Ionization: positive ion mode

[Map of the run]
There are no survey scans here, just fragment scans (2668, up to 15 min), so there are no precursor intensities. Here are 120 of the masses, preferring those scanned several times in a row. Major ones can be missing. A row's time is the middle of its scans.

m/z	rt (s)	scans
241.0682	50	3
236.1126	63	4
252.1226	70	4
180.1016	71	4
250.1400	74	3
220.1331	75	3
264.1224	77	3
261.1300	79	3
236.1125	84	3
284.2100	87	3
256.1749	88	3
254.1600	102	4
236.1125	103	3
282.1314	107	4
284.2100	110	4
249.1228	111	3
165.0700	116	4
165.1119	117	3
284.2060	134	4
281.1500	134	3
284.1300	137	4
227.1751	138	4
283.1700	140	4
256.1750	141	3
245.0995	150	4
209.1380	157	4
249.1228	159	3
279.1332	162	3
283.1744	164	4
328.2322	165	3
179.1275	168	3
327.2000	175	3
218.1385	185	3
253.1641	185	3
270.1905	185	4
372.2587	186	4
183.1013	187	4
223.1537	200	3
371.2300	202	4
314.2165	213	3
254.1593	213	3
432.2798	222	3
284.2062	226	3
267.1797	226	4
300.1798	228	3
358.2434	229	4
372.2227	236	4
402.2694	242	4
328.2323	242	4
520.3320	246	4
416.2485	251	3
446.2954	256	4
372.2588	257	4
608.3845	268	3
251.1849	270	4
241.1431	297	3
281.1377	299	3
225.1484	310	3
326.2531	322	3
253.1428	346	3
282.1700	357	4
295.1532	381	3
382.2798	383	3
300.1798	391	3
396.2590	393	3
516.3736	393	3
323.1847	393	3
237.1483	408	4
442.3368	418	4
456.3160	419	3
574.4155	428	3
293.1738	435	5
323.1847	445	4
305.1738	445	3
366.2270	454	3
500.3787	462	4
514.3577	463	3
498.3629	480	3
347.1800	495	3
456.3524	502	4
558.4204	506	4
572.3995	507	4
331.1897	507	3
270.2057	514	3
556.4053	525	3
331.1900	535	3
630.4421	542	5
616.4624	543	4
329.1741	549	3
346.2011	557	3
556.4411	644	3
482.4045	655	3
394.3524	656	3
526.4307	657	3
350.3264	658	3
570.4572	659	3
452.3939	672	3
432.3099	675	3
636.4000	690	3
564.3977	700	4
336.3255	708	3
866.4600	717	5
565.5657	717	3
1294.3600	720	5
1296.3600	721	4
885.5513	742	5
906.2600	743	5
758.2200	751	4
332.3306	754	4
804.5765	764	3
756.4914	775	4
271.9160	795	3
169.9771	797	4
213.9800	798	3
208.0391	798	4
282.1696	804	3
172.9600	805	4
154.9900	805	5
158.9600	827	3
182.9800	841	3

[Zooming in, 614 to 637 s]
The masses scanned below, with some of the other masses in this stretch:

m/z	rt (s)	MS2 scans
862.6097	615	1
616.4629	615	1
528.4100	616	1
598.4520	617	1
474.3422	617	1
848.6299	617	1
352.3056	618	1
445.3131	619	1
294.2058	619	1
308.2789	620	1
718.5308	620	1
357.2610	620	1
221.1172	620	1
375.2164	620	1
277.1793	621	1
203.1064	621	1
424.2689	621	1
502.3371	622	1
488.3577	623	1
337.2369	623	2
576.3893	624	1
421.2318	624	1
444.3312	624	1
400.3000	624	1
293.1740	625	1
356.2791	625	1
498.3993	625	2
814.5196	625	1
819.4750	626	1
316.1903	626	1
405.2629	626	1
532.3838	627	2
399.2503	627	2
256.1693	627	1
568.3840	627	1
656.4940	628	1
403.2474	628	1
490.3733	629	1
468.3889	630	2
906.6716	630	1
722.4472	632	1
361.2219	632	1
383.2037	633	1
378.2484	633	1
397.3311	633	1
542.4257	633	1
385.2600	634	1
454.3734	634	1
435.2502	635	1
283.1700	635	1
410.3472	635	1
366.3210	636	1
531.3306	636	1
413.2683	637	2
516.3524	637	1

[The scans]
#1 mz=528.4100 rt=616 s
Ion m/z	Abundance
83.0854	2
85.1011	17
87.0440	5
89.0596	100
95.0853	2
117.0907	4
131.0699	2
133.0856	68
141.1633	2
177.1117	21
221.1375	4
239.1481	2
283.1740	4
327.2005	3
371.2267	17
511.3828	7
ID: Likely formula C26H54O9 ([M+NH4]+, ion C26H58NO9+). Confidence 0.99. Likely class: Organooxygen compounds.
Assigned peaks:
  85.1011 = C6H13+
  87.0440 = C4H7O2+
  89.0596 = C4H9O2+
  177.1117 = C8H17O4+
  283.1740 = C12H27O7+
  371.2267 = C16H35O9+
  511.3828 = C26H55O9+ (NH3 lost)
Candidates for C26H54O9 [M+NH4]+, with the chance of each:
  CCCCCCCCCCOCCOCCOCCOCCOCCOCCOCCOCCO, p=46%
  CC(C)CCCCCCCOCCOCCOCCOCCOCCOCCOCCOCCO, p=5%
  not listed, p=49%

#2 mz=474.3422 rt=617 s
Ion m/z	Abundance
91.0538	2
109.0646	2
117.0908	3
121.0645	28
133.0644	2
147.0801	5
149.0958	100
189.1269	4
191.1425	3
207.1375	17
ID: Level 4: C25H48NO7+.
Assigned peaks:
  121.0645 = C8H9O+
  147.0801 = C10H11O+
  149.0958 = C10H13O+
  189.1269 = C13H17O+
  207.1375 = C13H19O2+

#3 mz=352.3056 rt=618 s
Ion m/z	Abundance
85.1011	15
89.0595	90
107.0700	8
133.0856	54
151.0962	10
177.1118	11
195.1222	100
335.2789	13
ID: Likely formula C18H38O5 ([M+NH4]+, ion C18H42NO5+). Confidence 0.98. Likely class: Organooxygen compounds.
Assigned peaks:
  85.1011 = C6H13+
  107.0700 = C4H11O3+
  151.0962 = C6H15O4+
  195.1222 = C8H19O5+
  335.2789 = C18H39O5+ (NH3 lost)
Candidates for C18H38O5 [M+NH4]+, with the chance of each:
  2-[2-[2-(2-decoxyethoxy)ethoxy]ethoxy]ethanol, CCCCCCCCCCOCCOCCOCCOCCO, p=37%
  2-[2-[2-[2-(8-methylnonoxy)ethoxy]ethoxy]ethoxy]ethanol, CC(C)CCCCCCCOCCOCCOCCOCCO, p=5%
  not listed, p=58%

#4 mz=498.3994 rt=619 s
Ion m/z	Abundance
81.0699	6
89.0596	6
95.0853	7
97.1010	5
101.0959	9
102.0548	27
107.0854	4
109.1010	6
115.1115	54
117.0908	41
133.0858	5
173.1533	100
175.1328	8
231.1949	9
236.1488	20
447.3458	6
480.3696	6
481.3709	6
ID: The ion is C25H56NO8+. Confidence 0.96. Likely class: Organooxygen compounds.
Assigned peaks:
  81.0699 = C6H9+
  89.0596 = C4H9O2+
  95.0853 = C7H11+
  97.1010 = C7H13+
  101.0959 = C6H13O+
  107.0854 = C8H11+
  109.1010 = C8H13+
  115.1115 = C7H15O+
  117.0908 = C6H13O2+
  173.1533 = C10H21O2+
  175.1328 = C9H19O3+
  231.1949 = C13H27O3+
  236.1488 = C10H22NO5+
  481.3709 = C25H53O8+ (NH3 lost)

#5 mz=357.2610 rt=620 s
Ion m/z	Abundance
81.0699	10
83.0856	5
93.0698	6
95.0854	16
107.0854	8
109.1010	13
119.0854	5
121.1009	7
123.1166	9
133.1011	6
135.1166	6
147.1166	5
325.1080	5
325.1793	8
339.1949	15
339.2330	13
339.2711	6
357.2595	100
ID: Comes out with scan 3, and together they fit one molecule, C18H38O5, as [M+NH4]+ there and [M+Na]+ here. So this ion is probably C18H38NaO5+.
Assigned peaks:
  81.0699 = C6H9+
  83.0856 = C6H11+
  93.0698 = C7H9+
  95.0854 = C7H11+
  107.0854 = C8H11+
  109.1010 = C8H13+
  119.0854 = C9H11+
  123.1166 = C9H15+
  135.1166 = C10H15+
  147.1166 = C11H15+
  357.2595 = C18H38NaO5+ precursor

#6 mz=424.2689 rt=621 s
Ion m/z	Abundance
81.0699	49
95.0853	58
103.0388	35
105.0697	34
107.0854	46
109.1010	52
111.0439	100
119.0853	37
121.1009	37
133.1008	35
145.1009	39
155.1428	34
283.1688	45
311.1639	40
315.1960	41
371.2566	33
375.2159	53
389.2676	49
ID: Tentative composition C23H38NO6+. Confidence 0.83.
Assigned peaks:
  81.0699 = C6H9+
  95.0853 = C7H11+
  103.0388 = C4H7O3+
  105.0697 = C8H9+
  107.0854 = C8H11+
  109.1010 = C8H13+
  111.0439 = C6H7O2+
  119.0853 = C9H11+
  155.1428 = C10H19O+
  311.1639 = C20H23O3+
  375.2159 = C22H31O5+

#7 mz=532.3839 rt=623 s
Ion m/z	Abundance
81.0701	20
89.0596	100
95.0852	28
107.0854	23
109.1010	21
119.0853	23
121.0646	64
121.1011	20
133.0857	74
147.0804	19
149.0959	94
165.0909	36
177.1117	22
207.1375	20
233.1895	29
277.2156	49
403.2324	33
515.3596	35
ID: Likely formula C28H50O8 ([M+NH4]+, ion C28H54NO8+). Confidence 0.94.
Assigned peaks:
  81.0701 = C6H9+
  95.0852 = C7H11+
  107.0854 = C8H11+
  109.1010 = C8H13+
  119.0853 = C9H11+
  121.0646 = C8H9O+
  147.0804 = C10H11O+
  149.0959 = C10H13O+
  165.0909 = C10H13O2+
  207.1375 = C13H19O2+
  233.1895 = C16H25O+
  277.2156 = C18H29O2+
  403.2324 = C20H35O8+
Candidates for C28H50O8 [M+NH4]+, with the chance of each:
  CC(C)(C)CC(C)(C)c1ccc(OCCOCCOCCOCCOCCOCCOCCO)cc1, p=47%
  CCCCCCCCc1ccccc1OCCOCCOCCOCCOCCOCCOCCO, p=3%
  not listed, p=50%

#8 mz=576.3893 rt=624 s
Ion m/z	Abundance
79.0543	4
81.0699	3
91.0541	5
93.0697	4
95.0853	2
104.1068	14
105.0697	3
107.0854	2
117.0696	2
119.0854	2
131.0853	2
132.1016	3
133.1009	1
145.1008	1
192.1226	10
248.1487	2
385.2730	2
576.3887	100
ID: The ion is C33H54NO7+. Confidence 0.99.
Assigned peaks:
  79.0543 = C6H7+
  81.0699 = C6H9+
  91.0541 = C7H7+
  93.0697 = C7H9+
  95.0853 = C7H11+
  104.1068 = C5H14NO+
  105.0697 = C8H9+
  107.0854 = C8H11+
  117.0696 = C9H9+
  119.0854 = C9H11+
  131.0853 = C10H11+
  132.1016 = C6H14NO2+
  192.1226 = C8H18NO4+
  248.1487 = C11H22NO5+
  385.2730 = C25H37O3+
  576.3887 = C33H54NO7+ precursor

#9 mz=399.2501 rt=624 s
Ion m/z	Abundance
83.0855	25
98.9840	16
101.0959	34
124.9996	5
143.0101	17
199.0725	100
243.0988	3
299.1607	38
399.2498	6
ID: Putatively Tri(butoxyethyl)phosphate (C18H39O7P, [M+H]+): CCCCOCCOP(=O)(OCCOCCCC)OCCOCCCC. Compound class: Organic acids and derivatives / Organic phosphoric acids and derivatives.
Assigned peaks:
  83.0855 = C6H11+
  98.9840 = H4O4P+
  101.0959 = C6H13O+ (piece *CCOCCCC)
  124.9996 = C2H6O4P+
  143.0101 = C2H8O5P+
  199.0725 = C6H16O5P+
  243.0988 = C8H20O6P+
  299.1607 = C12H28O6P+ (piece *OP(=O)(OCCOCCCC)OCCOCCCC)
  399.2498 = C18H40O7P+ precursor

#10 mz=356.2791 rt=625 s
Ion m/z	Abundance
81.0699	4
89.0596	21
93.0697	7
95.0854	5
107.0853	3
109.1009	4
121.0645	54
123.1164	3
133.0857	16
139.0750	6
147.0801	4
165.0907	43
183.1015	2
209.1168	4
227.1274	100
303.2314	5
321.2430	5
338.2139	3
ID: Likely formula C20H34O4 ([M+NH4]+, ion C20H38NO4+). Confidence 0.95. Likely class: Benzene and substituted derivatives.
Assigned peaks:
  93.0697 = C7H9+
  95.0854 = C7H11+
  121.0645 = C8H9O+
  139.0750 = C8H11O2+
  165.0907 = C10H13O2+
  227.1274 = C12H19O4+
  303.2314 = C20H31O2+ (2 H2O + NH3 lost)
Candidates for C20H34O4 [M+NH4]+, with the chance of each:
  CC(C)(C)CC(C)(C)c1ccc(OCCOCCOCCO)cc1, p=49%
  not listed, p=51%

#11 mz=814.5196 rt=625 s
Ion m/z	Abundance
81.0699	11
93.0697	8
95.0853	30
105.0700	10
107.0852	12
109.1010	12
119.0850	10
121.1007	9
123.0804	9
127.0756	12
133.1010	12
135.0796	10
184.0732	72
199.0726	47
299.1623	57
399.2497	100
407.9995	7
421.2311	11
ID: Appears at about the same time as scan 9, and together they fit one molecule, C18H39O7P, as [M+H]+ there and [2M+NH4]+ here. [2M+NH4]+ of C18H39O7P; best candidate, uncertain: Tri(butoxyethyl)phosphate, CCCCOCCOP(=O)(OCCOCCCC)OCCOCCCC. This ion alone may not settle the call. Confidence 0.59.
Assigned peaks:
  81.0699 = C6H9+
  93.0697 = C7H9+
  95.0853 = C7H11+
  105.0700 = C8H9+
  107.0852 = C8H11+
  109.1010 = C8H13+
  119.0850 = C9H11+
  123.0804 = C8H11O+
  127.0756 = C7H11O2+
  135.0796 = C9H11O+
  184.0732 = C5H15NO4P+
  199.0726 = C6H16O5P+
  399.2497 = C18H40O7P+

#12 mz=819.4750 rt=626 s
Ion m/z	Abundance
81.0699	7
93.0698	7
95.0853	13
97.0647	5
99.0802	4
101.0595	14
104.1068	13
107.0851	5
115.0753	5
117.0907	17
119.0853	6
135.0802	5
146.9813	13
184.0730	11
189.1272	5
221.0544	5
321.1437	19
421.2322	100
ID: Comes out with scan 9, and together they fit one molecule, C18H39O7P, as [M+H]+ there and [2M+Na]+ here. The ion is then C36H78NaO14P2+.
Assigned peaks:
  81.0699 = C6H9+
  93.0698 = C7H9+
  95.0853 = C7H11+
  97.0647 = C6H9O+
  99.0802 = C6H11O+
  101.0595 = C5H9O2+
  107.0851 = C8H11+
  115.0753 = C6H11O2+
  117.0907 = C6H13O2+
  119.0853 = C9H11+
  135.0802 = C9H11O+
  189.1272 = C13H17O+
  221.0544 = C6H15NaO5P+
  321.1437 = C12H27NaO6P+
  421.2322 = C18H39NaO7P+

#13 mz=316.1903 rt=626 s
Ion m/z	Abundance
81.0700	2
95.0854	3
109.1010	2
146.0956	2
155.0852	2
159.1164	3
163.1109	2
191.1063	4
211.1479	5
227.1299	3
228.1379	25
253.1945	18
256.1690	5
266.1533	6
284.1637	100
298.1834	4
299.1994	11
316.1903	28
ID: Likely formula C19H25NO3 ([M+H]+, ion C19H26NO3+). Confidence 0.89.
Assigned peaks:
  191.1063 = C12H15O2+
  211.1479 = C16H19+
  228.1379 = C15H18NO+ (C4H8O2 lost)
  256.1690 = C17H22NO+ (C2H4O2 lost)
  266.1533 = C18H20NO+
  284.1637 = C18H22NO2+ (CH4O lost)
  316.1903 = C19H26NO3+ precursor

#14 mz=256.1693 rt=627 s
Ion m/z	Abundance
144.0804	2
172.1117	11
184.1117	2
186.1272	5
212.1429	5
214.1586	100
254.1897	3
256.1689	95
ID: The ion is C17H22NO+. Confidence 0.99.
Assigned peaks:
  172.1117 = C12H14N+ (C5H8O lost)
  186.1272 = C13H16N+ (C4H6O lost)
  212.1429 = C15H18N+ (C2H4O lost)
  214.1586 = C15H20N+ (C2H2O lost)
  256.1689 = C17H22NO+ precursor

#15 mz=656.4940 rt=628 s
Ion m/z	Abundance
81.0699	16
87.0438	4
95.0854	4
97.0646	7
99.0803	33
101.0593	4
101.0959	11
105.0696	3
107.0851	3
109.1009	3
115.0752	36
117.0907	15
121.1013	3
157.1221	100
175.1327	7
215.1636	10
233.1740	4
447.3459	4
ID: Likely formula C33H66O11 ([M+NH4]+, ion C33H70NO11+). Confidence 0.93.
Assigned peaks:
  81.0699 = C6H9+
  95.0854 = C7H11+
  97.0646 = C6H9O+
  99.0803 = C6H11O+
  101.0593 = C5H9O2+
  101.0959 = C6H13O+
  115.0752 = C6H11O2+
  117.0907 = C6H13O2+
  157.1221 = C9H17O2+
  175.1327 = C9H19O3+
  215.1636 = C12H23O3+
Candidates for C33H66O11 [M+NH4]+, with the chance of each:
  C=CCOCC(C)OCC(C)OCC(C)OCC(C)OCC(C)OCC(C)OCC(C)OCC(C)OCC(C)OCC(C)O (in silico), p=7%
  C=CCOC(C)COC(C)COC(C)COC(C)COC(C)COC(C)COC(C)COC(C)COC(C)COC(C)CO (in silico), p=4%
  not listed, p=89%

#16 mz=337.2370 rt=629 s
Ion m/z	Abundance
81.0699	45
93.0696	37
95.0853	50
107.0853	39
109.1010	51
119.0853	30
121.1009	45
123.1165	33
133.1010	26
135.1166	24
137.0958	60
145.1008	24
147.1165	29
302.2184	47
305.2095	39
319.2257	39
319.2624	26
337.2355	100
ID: Likely formula C20H32O4 ([M+H]+, ion C20H33O4+). Confidence 0.83.
Assigned peaks:
  81.0699 = C6H9+
  93.0696 = C7H9+
  95.0853 = C7H11+
  107.0853 = C8H11+
  109.1010 = C8H13+
  119.0853 = C9H11+
  123.1165 = C9H15+
  135.1166 = C10H15+
  137.0958 = C9H13O+
  147.1165 = C11H15+
  305.2095 = C19H29O3+ (CH4O lost)
  319.2257 = C20H31O3+ (H2O lost)
  337.2355 = C20H33O4+ precursor

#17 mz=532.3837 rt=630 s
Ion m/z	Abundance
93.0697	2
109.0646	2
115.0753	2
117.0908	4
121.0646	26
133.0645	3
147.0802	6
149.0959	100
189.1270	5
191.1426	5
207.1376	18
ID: Likely formula C28H50O8 ([M+NH4]+, ion C28H54NO8+). A better scan would help confirm this. Confidence 0.89.
Assigned peaks:
  121.0646 = C8H9O+
  147.0802 = C10H11O+
  149.0959 = C10H13O+
  189.1270 = C13H17O+
  191.1426 = C13H19O+
  207.1376 = C13H19O2+
Candidates for C28H50O8 [M+NH4]+, with the chance of each:
  CC(C)(C)CC(C)(C)c1ccc(OCCOCCOCCOCCOCCOCCOCCO)cc1, p=28%
  not listed, p=72%

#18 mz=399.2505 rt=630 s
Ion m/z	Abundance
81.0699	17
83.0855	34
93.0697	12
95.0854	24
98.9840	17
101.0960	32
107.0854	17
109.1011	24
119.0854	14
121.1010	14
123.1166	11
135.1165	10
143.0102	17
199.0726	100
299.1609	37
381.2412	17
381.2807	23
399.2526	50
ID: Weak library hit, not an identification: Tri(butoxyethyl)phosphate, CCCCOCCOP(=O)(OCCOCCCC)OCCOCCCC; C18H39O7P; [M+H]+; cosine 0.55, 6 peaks. Ranked ion formulas (unconfirmed): C18H40O7P+, score 0.82. Top candidate: [M+H]+ of C18H39O7P. If C18H40O7P+: fragments: 299.1609 C12H28O6P+, 199.0726 C6H16O5P+, 143.0102 C2H8O5P+, 135.1165 C10H15+, 123.1166 C9H15+, 119.0854 C9H11+, 109.1011 C8H13+, 107.0854 C8H11+, 101.0960 C6H13O+, 98.9840 H4O4P+, 95.0854 C7H11+, 93.0697 C7H9+, 83.0855 C6H11+, 81.0699 C6H9+.

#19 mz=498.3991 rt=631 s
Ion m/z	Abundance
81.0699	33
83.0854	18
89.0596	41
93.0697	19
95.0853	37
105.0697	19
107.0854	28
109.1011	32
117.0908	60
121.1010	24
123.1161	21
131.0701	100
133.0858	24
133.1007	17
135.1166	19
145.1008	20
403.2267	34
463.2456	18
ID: Likely formula C25H52O8 ([M+NH4]+, ion C25H56NO8+). Confidence 0.91. Likely class: Organooxygen compounds. A better scan would help confirm this.
Assigned peaks:
  81.0699 = C6H9+
  83.0854 = C6H11+
  89.0596 = C4H9O2+
  93.0697 = C7H9+
  95.0853 = C7H11+
  105.0697 = C8H9+
  107.0854 = C8H11+
  109.1011 = C8H13+
  117.0908 = C6H13O2+
  123.1161 = C9H15+
  131.0701 = C6H11O3+
  135.1166 = C10H15+
Candidates for C25H52O8 [M+NH4]+, with the chance of each:
  CCCCCCCCCCCOCCOCCOCCOCCOCCOCCOCCO, p=34%
  not listed, p=66%

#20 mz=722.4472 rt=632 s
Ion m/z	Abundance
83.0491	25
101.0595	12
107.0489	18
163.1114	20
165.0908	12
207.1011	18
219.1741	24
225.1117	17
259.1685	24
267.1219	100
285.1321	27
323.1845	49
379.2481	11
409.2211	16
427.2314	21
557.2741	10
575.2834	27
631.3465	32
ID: Tentative composition C39H64NO11+. This ion alone may not settle the call. Confidence 0.60.
Assigned peaks:
  83.0491 = C5H7O+
  101.0595 = C5H9O2+
  107.0489 = C7H7O+
  163.1114 = C11H15O+
  165.0908 = C10H13O2+
  207.1011 = C12H15O3+
  219.1741 = C15H23O+
  225.1117 = C12H17O4+
  259.1685 = C17H23O2+
  267.1219 = C14H19O5+
  285.1321 = C14H21O6+
  323.1845 = C18H27O5+
  379.2481 = C22H35O5+
  409.2211 = C22H33O7+
  427.2314 = C22H35O8+

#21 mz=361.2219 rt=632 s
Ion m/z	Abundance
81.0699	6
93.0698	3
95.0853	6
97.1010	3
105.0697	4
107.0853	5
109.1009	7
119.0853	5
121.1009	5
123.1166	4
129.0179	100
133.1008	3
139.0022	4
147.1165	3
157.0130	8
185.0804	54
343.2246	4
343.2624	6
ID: [M+H]+ of C18H32O7; probably Tributyl citrate, CCCCOC(=O)CC(O)(CC(=O)OCCCC)C(=O)OCCCC or a near isomer. Confidence 0.81. Likely class: Carboxylic acids and derivatives.
Assigned peaks:
  81.0699 = C6H9+
  95.0853 = C7H11+
  107.0853 = C8H11+
  109.1009 = C8H13+
  119.0853 = C9H11+
  129.0179 = C5H5O4+
  157.0130 = C6H5O5+
  185.0804 = C9H13O4+
Candidates for C18H32O7 [M+H]+, with the chance of each:
  Tributyl citrate, CCCCOC(=O)CC(O)(CC(=O)OCCCC)C(=O)OCCCC, p=44%
  tris(2-methylpropyl) 2-hydroxypropane-1,2,3-tricarboxylate, CC(C)COC(=O)CC(O)(CC(=O)OCC(C)C)C(=O)OCC(C)C, p=11%
  5-hexoxy-3-hexoxycarbonyl-3-hydroxy-5-oxopentanoic acid, CCCCCCOC(=O)CC(O)(CC(=O)O)C(=O)OCCCCCC, p=7%
  CCCCCCOC(=O)CC(O)(CC(=O)OCCCCCC)C(=O)O, p=6%
  tributyl 1-hydroxypropane-1,2,3-tricarboxylate, CCCCOC(=O)CC(C(=O)OCCCC)C(O)C(=O)OCCCC, p=5%
  not listed, p=27%

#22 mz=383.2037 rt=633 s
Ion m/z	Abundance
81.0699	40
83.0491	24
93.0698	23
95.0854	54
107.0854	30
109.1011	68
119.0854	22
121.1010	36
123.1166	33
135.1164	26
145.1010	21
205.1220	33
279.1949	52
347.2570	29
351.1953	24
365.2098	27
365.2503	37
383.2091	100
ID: Comes out with scan 21, and the two masses fit one molecule, C18H32O7, as [M+H]+ there and [M+Na]+ here. From this scan alone: Ranked ion formulas (unconfirmed): C18H32NaO7+, score 0.13. Fragments with one fitting formula: 135.1164 C10H15+, 123.1166 C9H15+, 119.0854 C9H11+, 109.1011 C8H13+, 107.0854 C8H11+, 95.0854 C7H11+, 93.0698 C7H9+, 83.0491 C5H7O+, 81.0699 C6H9+.

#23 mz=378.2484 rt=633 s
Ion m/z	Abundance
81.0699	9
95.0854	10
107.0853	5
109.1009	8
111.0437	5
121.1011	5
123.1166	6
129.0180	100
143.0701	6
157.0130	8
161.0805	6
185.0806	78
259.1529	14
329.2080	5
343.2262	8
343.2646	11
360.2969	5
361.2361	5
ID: Comes out with scan 21, and together they fit one molecule, C18H32O7, as [M+H]+ there and [M+NH4]+ here. [M+NH4]+ of C18H32O7; best candidate, uncertain: Tributyl citrate, CCCCOC(=O)CC(O)(CC(=O)OCCCC)C(=O)OCCCC. Confidence 0.55. Likely class: Carboxylic acids and derivatives. A better scan would help confirm this.
Assigned peaks:
  81.0699 = C6H9+
  95.0854 = C7H11+
  107.0853 = C8H11+
  109.1009 = C8H13+
  111.0437 = C6H7O2+
  123.1166 = C9H15+
  129.0180 = C5H5O4+
  143.0701 = C7H11O3+
  157.0130 = C6H5O5+
  161.0805 = C7H13O4+
  185.0806 = C9H13O4+
  259.1529 = C13H23O5+
Candidates for C18H32O7 [M+NH4]+, with the chance of each:
  Tributyl citrate, CCCCOC(=O)CC(O)(CC(=O)OCCCC)C(=O)OCCCC, p=55%
  tris(2-methylpropyl) 2-hydroxypropane-1,2,3-tricarboxylate, CC(C)COC(=O)CC(O)(CC(=O)OCC(C)C)C(=O)OCC(C)C, p=9%
  CCCCOC(=O)CC(O)(CC(=O)OCC(C)C)C(=O)OCC(C)C, p=3%
  not listed, p=33%

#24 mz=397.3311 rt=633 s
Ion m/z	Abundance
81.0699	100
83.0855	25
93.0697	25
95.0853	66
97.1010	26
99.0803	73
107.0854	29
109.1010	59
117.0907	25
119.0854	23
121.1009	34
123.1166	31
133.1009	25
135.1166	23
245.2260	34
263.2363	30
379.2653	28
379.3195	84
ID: Probably MG 21:2, C24H44O4, as [M+H]+. Confidence 0.83.
Assigned peaks:
  81.0699 = C6H9+
  83.0855 = C6H11+
  93.0697 = C7H9+
  95.0853 = C7H11+
  97.1010 = C7H13+
  99.0803 = C6H11O+
  107.0854 = C8H11+
  109.1010 = C8H13+
  117.0907 = C6H13O2+
  119.0854 = C9H11+
  123.1166 = C9H15+
  135.1166 = C10H15+
  263.2363 = C18H31O+
  379.3195 = C24H43O3+ (H2O lost)

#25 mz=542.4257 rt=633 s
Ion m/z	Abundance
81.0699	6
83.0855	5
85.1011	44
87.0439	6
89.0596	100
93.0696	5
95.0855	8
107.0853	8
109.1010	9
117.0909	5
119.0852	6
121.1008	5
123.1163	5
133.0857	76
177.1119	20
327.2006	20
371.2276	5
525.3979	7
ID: Tentatively CCCCCCCCCCCOCCOCCOCCOCCOCCOCCOCCOCCO or a related isomer (C27H56O9, [M+NH4]+). Confidence 0.50. Likely class: Organooxygen compounds.
Assigned peaks:
  81.0699 = C6H9+
  83.0855 = C6H11+
  85.1011 = C6H13+
  87.0439 = C4H7O2+
  89.0596 = C4H9O2+
  93.0696 = C7H9+
  95.0855 = C7H11+
  107.0853 = C8H11+
  109.1010 = C8H13+
  117.0909 = C6H13O2+
  119.0852 = C9H11+
  123.1163 = C9H15+
  177.1119 = C8H17O4+
  327.2006 = C14H31O8+
  371.2276 = C16H35O9+
  525.3979 = C27H57O9+ (NH3 lost)

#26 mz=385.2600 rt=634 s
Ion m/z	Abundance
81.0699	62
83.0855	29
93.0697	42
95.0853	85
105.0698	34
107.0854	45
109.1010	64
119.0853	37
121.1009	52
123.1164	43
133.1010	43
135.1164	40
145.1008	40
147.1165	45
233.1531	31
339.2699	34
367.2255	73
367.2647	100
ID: Fragments with one fitting formula: 147.1165 C11H15+, 135.1164 C10H15+, 123.1164 C9H15+, 119.0853 C9H11+, 109.1010 C8H13+, 107.0854 C8H11+, 105.0698 C8H9+, 95.0853 C7H11+, 93.0697 C7H9+, 83.0855 C6H11+, 81.0699 C6H9+.

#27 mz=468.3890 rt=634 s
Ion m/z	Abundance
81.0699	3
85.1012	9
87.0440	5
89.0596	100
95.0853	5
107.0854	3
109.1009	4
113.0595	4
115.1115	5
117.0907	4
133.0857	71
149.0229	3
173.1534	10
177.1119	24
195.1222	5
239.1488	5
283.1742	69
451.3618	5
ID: Likely formula C24H50O7 ([M+NH4]+, ion C24H54NO7+). Confidence 0.82. Likely class: Organooxygen compounds.
Assigned peaks:
  85.1012 = C6H13+
  87.0440 = C4H7O2+
  95.0853 = C7H11+
  109.1009 = C8H13+
  113.0595 = C6H9O2+
  115.1115 = C7H15O+
  173.1534 = C10H21O2+
  195.1222 = C8H19O5+
  239.1488 = C10H23O6+
  283.1742 = C12H27O7+
  451.3618 = C24H51O7+ (NH3 lost)
Candidates for C24H50O7 [M+NH4]+, with the chance of each:
  Hexaethylene glycol monododecyl ether, CCCCCCCCCCCCOCCOCCOCCOCCOCCOCCO, p=38%
  CCCCCCCCCCC(C)OCCOCCOCCOCCOCCOCCO (in silico), p=5%
  not listed, p=57%

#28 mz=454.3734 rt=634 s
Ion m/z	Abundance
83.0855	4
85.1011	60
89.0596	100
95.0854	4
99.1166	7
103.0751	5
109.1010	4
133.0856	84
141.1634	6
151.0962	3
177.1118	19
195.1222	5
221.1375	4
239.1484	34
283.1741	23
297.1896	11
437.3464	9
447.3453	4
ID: Likely formula C23H48O7 ([M+NH4]+, ion C23H52NO7+). Confidence 0.97. Likely class: Organooxygen compounds.
Assigned peaks:
  83.0855 = C6H11+
  85.1011 = C6H13+
  89.0596 = C4H9O2+
  95.0854 = C7H11+
  99.1166 = C7H15+
  103.0751 = C5H11O2+
  109.1010 = C8H13+
  141.1634 = C10H21+
  177.1118 = C8H17O4+
  195.1222 = C8H19O5+
  239.1484 = C10H23O6+
  283.1741 = C12H27O7+
  297.1896 = C13H29O7+
  437.3464 = C23H49O7+ (NH3 lost)
Candidates for C23H48O7 [M+NH4]+, with the chance of each:
  CCCCCCCCCCCOCCOCCOCCOCCOCCOCCO, p=10%
  CCCCCCCCCCOCC(C)OCCOCCOCCOCCOCCO (in silico), p=10%
  not listed, p=80%

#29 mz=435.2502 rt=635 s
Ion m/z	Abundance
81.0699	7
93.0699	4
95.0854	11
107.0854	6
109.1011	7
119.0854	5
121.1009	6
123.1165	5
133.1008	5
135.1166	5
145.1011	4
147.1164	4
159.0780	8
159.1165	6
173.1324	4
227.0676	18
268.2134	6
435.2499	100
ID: Tentative composition C26H36NaO4+. This ion alone may not settle the call. Confidence 0.90.
Assigned peaks:
  81.0699 = C6H9+
  93.0699 = C7H9+
  95.0854 = C7H11+
  107.0854 = C8H11+
  109.1011 = C8H13+
  119.0854 = C9H11+
  123.1165 = C9H15+
  135.1166 = C10H15+
  147.1164 = C11H15+
  159.0780 = C9H12NaO+
  159.1165 = C12H15+
  173.1324 = C13H17+
  227.0676 = C12H12NaO3+
  435.2499 = C26H36NaO4+ precursor

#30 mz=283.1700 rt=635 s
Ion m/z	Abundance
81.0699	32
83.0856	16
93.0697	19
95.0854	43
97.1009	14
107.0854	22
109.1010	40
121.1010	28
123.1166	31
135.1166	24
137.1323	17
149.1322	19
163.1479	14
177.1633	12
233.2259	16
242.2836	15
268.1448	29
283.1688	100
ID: The ion is C19H23O2+. Confidence 0.91.
Assigned peaks:
  81.0699 = C6H9+
  83.0856 = C6H11+
  93.0697 = C7H9+
  95.0854 = C7H11+
  97.1009 = C7H13+
  107.0854 = C8H11+
  109.1010 = C8H13+
  123.1166 = C9H15+
  135.1166 = C10H15+
  137.1323 = C10H17+
  149.1322 = C11H17+
  163.1479 = C12H19+
  268.1448 = C18H20O2+•
  283.1688 = C19H23O2+ precursor

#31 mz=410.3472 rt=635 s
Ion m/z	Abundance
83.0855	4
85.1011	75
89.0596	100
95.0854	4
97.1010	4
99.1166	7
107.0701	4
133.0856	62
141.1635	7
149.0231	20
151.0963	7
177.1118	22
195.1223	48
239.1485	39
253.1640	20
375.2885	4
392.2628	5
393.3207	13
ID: Likely formula C21H44O6 ([M+NH4]+, ion C21H48NO6+). Confidence 0.97. Likely class: Organooxygen compounds.
Assigned peaks:
  85.1011 = C6H13+
  99.1166 = C7H15+
  141.1635 = C10H21+
  151.0963 = C6H15O4+
  195.1223 = C8H19O5+
  239.1485 = C10H23O6+
  253.1640 = C11H25O6+
  393.3207 = C21H45O6+ (NH3 lost)
Candidates for C21H44O6 [M+NH4]+, with the chance of each:
  2-[2-[2-[2-(2-undecoxyethoxy)ethoxy]ethoxy]ethoxy]ethanol, CCCCCCCCCCCOCCOCCOCCOCCOCCO, p=11%
  CCCCCCCCCCOCC(C)OCCOCCOCCOCCO (in silico), p=6%
  CCCCCCCCCCOCCCOCCOCCOCCOCCO (in silico), p=5%
  not listed, p=78%

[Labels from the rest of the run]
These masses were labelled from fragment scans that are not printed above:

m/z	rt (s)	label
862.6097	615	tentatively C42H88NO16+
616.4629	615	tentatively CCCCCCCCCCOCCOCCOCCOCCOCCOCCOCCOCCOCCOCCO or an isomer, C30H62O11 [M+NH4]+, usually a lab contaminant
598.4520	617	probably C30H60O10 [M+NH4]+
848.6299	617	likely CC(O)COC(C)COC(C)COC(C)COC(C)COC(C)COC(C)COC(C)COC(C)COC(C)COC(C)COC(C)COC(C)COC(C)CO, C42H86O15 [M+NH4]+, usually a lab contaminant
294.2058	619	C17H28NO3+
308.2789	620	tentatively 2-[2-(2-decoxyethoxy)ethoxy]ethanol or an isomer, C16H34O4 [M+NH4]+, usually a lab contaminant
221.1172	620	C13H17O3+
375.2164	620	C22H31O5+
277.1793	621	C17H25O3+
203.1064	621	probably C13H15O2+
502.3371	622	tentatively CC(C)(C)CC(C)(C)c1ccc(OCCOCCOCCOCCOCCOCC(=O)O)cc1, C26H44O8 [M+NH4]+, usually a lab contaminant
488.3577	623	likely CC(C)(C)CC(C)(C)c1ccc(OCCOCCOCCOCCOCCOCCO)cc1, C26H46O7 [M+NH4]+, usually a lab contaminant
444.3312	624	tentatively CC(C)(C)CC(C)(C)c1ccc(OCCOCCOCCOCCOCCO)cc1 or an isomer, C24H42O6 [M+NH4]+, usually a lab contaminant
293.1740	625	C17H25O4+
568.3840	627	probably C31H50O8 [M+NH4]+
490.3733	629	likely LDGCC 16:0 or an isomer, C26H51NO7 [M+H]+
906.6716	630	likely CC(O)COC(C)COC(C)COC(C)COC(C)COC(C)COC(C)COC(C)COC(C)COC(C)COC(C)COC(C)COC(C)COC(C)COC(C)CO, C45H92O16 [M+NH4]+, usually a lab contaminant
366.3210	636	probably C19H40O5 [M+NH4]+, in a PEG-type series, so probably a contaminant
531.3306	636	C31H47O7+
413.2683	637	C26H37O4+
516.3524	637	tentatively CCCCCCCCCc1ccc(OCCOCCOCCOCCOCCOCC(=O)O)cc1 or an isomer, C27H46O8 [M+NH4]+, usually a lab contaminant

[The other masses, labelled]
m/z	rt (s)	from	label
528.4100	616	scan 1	probably C26H54O9 [M+NH4]+, in a PEG-type series, so probably a contaminant
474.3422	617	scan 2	C25H48NO7+
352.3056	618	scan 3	probably C18H38O5 [M+NH4]+, in a PEG-type series, so probably a contaminant
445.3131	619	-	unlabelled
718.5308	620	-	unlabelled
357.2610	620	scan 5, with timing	probably [M+Na]+ of the molecule that gives 352.3056 (C18H38O5), in a PEG-type series, so probably a contaminant
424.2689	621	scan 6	tentatively C23H38NO6+
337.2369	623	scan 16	probably C20H32O4 [M+H]+
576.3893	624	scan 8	C33H54NO7+
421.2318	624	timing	probably [M+Na]+ of the molecule that gives 399.2503 (putatively Tri(butoxyethyl)phosphate), usually a lab contaminant
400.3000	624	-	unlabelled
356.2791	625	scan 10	probably C20H34O4 [M+NH4]+
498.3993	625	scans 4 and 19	probably C25H52O8 [M+NH4]+, in a PEG-type series, so probably a contaminant
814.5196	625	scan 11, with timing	probably [2M+NH4]+ of the molecule that gives 399.2503 (putatively Tri(butoxyethyl)phosphate), usually a lab contaminant
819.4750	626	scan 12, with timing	probably [2M+Na]+ of the molecule that gives 399.2503 (putatively Tri(butoxyethyl)phosphate), usually a lab contaminant
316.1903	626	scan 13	probably C19H25NO3 [M+H]+
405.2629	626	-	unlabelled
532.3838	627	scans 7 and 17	probably C28H50O8 [M+NH4]+
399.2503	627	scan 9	putatively Tri(butoxyethyl)phosphate, C18H39O7P [M+H]+, usually a lab contaminant
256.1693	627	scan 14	C17H22NO+
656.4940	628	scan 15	probably C33H66O11 [M+NH4]+
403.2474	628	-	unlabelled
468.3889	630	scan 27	probably C24H50O7 [M+NH4]+, in a PEG-type series, so probably a contaminant
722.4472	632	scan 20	tentatively C39H64NO11+
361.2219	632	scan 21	likely Tributyl citrate or an isomer, C18H32O7 [M+H]+, usually a lab contaminant
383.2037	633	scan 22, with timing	probably [M+Na]+ of the molecule that gives 361.2219 (likely Tributyl citrate or an isomer), usually a lab contaminant
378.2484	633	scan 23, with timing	probably [M+NH4]+ of the molecule that gives 361.2219 (likely Tributyl citrate or an isomer), usually a lab contaminant
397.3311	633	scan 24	likely MG 21:2, C24H44O4 [M+H]+
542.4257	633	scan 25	tentatively CCCCCCCCCCCOCCOCCOCCOCCOCCOCCOCCOCCO or an isomer, C27H56O9 [M+NH4]+, usually a lab contaminant
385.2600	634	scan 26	unlabelled
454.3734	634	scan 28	probably C23H48O7 [M+NH4]+, in a PEG-type series, so probably a contaminant
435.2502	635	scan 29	tentatively C26H36NaO4+
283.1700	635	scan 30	C19H23O2+
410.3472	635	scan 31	probably C21H44O6 [M+NH4]+, in a PEG-type series, so probably a contaminant

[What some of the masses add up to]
- At 618 s, 2 masses probably come from one molecule, C18H38O5, in a PEG-type series, so probably a contaminant: 352.3056 [M+NH4]+ and 357.2610 [M+Na]+.
- At 627 s, 4 masses probably come from one molecule, putatively Tri(butoxyethyl)phosphate (C18H39O7P), usually a lab contaminant: 399.2503 [M+H]+, 421.2318 [M+Na]+, 819.4750 [2M+Na]+ and 814.5196 [2M+NH4]+.
- At 632 s, 3 masses probably come from one molecule, likely Tributyl citrate or an isomer (C18H32O7), usually a lab contaminant: 361.2219 [M+H]+, 383.2037 [M+Na]+ and 378.2484 [M+NH4]+.